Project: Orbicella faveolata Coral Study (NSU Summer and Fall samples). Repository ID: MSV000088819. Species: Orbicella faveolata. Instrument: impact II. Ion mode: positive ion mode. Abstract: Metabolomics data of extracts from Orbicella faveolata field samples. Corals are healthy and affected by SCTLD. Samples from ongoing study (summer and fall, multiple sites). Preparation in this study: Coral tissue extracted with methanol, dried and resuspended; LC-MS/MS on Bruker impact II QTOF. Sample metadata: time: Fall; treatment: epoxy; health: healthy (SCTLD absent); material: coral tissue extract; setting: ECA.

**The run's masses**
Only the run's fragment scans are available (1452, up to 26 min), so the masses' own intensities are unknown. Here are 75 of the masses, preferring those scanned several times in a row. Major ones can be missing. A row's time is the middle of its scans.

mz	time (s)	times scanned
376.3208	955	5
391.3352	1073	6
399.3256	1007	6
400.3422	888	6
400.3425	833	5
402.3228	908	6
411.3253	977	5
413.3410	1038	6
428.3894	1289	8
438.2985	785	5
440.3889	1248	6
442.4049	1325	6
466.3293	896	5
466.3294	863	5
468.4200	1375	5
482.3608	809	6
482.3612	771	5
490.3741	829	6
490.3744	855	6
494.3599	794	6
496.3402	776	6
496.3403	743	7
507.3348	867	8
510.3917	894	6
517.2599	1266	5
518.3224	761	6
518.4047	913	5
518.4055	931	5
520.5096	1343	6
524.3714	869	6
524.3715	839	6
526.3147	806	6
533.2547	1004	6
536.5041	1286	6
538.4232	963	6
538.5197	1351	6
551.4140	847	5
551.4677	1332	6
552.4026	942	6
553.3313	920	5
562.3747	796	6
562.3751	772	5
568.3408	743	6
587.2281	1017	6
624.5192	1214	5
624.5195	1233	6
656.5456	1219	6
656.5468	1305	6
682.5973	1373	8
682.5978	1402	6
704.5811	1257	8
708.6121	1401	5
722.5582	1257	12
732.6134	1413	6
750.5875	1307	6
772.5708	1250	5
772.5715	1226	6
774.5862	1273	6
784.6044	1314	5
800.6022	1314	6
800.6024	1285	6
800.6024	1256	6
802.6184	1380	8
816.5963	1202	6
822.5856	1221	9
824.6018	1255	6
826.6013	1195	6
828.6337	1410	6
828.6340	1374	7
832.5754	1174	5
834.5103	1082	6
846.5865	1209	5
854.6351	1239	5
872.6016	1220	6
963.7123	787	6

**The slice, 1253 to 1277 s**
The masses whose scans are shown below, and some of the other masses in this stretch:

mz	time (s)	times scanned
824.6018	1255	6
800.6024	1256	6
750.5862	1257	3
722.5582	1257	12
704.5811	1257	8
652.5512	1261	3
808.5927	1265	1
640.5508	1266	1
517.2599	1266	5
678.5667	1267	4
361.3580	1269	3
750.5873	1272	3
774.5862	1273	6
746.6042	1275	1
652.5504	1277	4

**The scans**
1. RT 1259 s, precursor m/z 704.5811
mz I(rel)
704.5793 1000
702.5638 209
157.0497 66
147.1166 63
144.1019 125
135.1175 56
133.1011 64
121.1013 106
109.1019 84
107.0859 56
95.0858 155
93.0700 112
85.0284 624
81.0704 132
Ranked ion formulas (unconfirmed): C43H78NO6+ 0.63. Assuming C43H78NO6+: peaks explained: 157.0497 C7H9O4+, 147.1166 C11H15+, 135.1175 C10H15+, 133.1011 C10H13+, 121.1013 C9H13+, 109.1019 C8H13+, 107.0859 C8H11+, 95.0858 C7H11+, 93.0700 C7H9+, 85.0284 C4H5O2+, 81.0704 C6H9+. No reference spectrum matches.

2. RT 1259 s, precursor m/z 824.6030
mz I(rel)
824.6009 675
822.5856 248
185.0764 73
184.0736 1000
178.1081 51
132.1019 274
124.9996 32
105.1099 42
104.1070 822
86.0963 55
Small ions: 104.1070 C5H14NO+, 86.0963 C5H12N+. No formula scored well. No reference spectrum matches.

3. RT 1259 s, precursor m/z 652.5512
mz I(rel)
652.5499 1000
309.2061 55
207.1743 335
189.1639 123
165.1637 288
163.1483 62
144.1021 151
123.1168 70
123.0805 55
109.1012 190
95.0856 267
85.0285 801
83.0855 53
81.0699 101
Ranked ion formulas (unconfirmed): C39H74NO6+ 0.60. Assuming C39H74NO6+: fragment formulas: 309.2061 C18H29O4+, 207.1743 C14H23O+, 189.1639 C14H21+, 165.1637 C12H21+, 163.1483 C12H19+, 123.1168 C9H15+, 123.0805 C8H11O+, 109.1012 C8H13+, 95.0856 C7H11+, 85.0285 C4H5O2+, 83.0855 C6H11+, 81.0699 C6H9+. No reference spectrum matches.

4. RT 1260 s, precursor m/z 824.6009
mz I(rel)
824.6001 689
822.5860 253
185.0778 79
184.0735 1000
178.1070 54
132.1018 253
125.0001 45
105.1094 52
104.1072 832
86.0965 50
Small ions: 104.1072 C5H14NO+, 86.0965 C5H12N+. No formula scored well. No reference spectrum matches.

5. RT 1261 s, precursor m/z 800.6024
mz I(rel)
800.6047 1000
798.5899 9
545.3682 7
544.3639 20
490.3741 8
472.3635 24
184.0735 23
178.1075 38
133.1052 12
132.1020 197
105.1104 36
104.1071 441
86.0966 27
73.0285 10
Ion formula probably C48H82NO8+.
Fragment ions:
  86.0966: C5H12N+
  104.1071: C5H14NO+
  132.1020: C6H14NO2+
  178.1075: C7H16NO4+
  472.3635: C26H50NO6+
  544.3639: C32H50NO6+
  800.6047: precursor

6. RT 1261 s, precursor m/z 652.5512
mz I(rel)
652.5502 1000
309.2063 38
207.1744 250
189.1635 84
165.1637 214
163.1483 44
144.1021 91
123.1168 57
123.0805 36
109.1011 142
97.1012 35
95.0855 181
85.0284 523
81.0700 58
Ranked ion formulas (unconfirmed): C39H74NO6+ 0.62. Assuming C39H74NO6+: peaks explained: 309.2063 C18H29O4+, 207.1744 C14H23O+, 189.1635 C14H21+, 165.1637 C12H21+, 163.1483 C12H19+, 123.1168 C9H15+, 123.0805 C8H11O+, 109.1011 C8H13+, 97.1012 C7H13+, 95.0855 C7H11+, 85.0284 C4H5O2+, 81.0700 C6H9+. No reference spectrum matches.

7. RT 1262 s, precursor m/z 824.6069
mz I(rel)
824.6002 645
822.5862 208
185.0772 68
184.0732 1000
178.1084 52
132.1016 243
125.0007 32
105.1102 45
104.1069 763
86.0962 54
Small ions: 104.1069 C5H14NO+, 86.0962 C5H12N+. No formula scored well. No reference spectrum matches.

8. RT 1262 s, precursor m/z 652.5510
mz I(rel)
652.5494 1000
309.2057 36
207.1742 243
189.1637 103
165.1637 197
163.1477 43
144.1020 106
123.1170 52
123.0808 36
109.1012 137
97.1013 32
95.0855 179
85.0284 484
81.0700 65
Ranked ion formulas (unconfirmed): C39H74NO6+ 0.64. Assuming C39H74NO6+: peaks explained: 309.2057 C18H29O4+, 207.1742 C14H23O+, 189.1637 C14H21+, 165.1637 C12H21+, 163.1477 C12H19+, 123.1170 C9H15+, 123.0808 C8H11O+, 109.1012 C8H13+, 97.1013 C7H13+, 95.0855 C7H11+, 85.0284 C4H5O2+, 81.0700 C6H9+. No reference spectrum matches.

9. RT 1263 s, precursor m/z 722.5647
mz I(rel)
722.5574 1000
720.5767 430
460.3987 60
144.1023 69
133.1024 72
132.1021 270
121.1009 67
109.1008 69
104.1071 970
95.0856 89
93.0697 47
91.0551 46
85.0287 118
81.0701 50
Small ions: 121.1009 C9H13+, 109.1008 C8H13+, 104.1071 C5H14NO+, 95.0856 C7H11+, 85.0287 C4H5O2+, 81.0701 C6H9+. No formula scored well. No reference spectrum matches.

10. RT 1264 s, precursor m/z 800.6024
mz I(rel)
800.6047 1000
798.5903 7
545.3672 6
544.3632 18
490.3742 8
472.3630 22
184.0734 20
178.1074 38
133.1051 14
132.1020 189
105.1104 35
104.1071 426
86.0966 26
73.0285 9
Ion formula probably C48H82NO8+.
Fragment ions:
  86.0966: C5H12N+
  104.1071: C5H14NO+
  132.1020: C6H14NO2+
  178.1074: C7H16NO4+
  472.3630: C26H50NO6+
  544.3632: C32H50NO6+
  800.6047: precursor

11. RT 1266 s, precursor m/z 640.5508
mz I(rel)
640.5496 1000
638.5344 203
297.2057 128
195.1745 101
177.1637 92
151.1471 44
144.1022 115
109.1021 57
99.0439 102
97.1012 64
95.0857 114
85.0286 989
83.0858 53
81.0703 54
Ranked ion formulas (unconfirmed): C38H74NO6+ 0.78. Assuming C38H74NO6+: assigned ions: 297.2057 C17H29O4+, 195.1745 C13H23O+, 177.1637 C13H21+, 151.1471 C11H19+, 109.1021 C8H13+, 99.0439 C5H7O2+, 97.1012 C7H13+, 95.0857 C7H11+, 85.0286 C4H5O2+, 83.0858 C6H11+, 81.0703 C6H9+. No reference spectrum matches.

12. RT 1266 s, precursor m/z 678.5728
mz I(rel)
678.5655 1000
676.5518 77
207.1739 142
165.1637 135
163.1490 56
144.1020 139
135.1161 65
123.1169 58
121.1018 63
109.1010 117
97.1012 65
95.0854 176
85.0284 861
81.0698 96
Small ions: 165.1637 C12H21+, 163.1490 C12H19+, 123.1169 C9H15+, 121.1018 C9H13+, 109.1010 C8H13+, 97.1012 C7H13+, 95.0854 C7H11+, 85.0284 C4H5O2+, 81.0698 C6H9+. No formula scored well. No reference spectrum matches.

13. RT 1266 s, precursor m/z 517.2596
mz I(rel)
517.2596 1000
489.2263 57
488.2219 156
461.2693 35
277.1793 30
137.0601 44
Ion C33H33N4O2+, likely [M+H]+ of C33H32N4O2; structure open. (p = 0.71).
Fragment ions:
  137.0601: C8H9O2+
  277.1793: C15H23N3O2+•
  461.2693: C31H33N4+ (C2O2 lost)
  488.2219: C31H28N4O2+•
  517.2596: precursor
Chance of each structure for C33H32N4O2 [M+H]+:
  C=CC1=C(C)c2cc3[nH]c4c5c6[nH]c(cc7nc(cc1n2)C(C)=C7CC)c(C)c6C(=O)C5=C(O)CCC4C3C 0.44
  none of these 0.56

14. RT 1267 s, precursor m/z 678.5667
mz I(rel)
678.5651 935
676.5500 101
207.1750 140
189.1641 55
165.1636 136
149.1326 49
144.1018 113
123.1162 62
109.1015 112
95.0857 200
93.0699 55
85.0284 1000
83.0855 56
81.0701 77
Ion C41H76NO6+, likely [M]+ of C41H76NO6; structure open. A better scan would help confirm this. (p = 0.74).
Fragment ions:
  81.0701: C6H9+
  83.0855: C6H11+
  85.0284: C4H5O2+
  93.0699: C7H9+
  95.0857: C7H11+
  109.1015: C8H13+
  123.1162: C9H15+
  144.1018: C7H14NO2+
  149.1326: C11H17+
  165.1636: C12H21+
  189.1641: C14H21+
  207.1750: C14H23O+
  678.5651: precursor

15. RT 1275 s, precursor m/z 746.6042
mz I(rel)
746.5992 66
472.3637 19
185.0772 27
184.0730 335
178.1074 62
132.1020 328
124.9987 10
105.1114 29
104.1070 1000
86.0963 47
Ranked ion formulas (unconfirmed): C42H85NO7P+ 0.82. Top candidate: [M+H]+ of C42H84NO7P. Assuming C42H85NO7P+: assigned ions: 178.1074 C7H16NO4+, 132.1020 C6H14NO2+, 104.1070 C5H14NO+, 86.0963 C5H12N+. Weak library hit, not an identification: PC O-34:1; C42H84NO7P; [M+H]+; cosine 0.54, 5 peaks.

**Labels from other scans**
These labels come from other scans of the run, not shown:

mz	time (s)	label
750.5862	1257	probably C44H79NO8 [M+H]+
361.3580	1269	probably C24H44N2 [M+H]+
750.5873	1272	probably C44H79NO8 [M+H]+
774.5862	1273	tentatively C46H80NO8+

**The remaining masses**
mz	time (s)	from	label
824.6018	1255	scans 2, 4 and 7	unknown
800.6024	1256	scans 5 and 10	tentatively C48H82NO8+
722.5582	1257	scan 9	unknown
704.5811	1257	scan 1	unknown
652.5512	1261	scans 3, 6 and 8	unknown
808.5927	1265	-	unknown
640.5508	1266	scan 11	unknown
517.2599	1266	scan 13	probably C33H32N4O2 [M+H]+
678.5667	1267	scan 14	probably C41H76NO6 [M]+
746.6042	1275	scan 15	unknown
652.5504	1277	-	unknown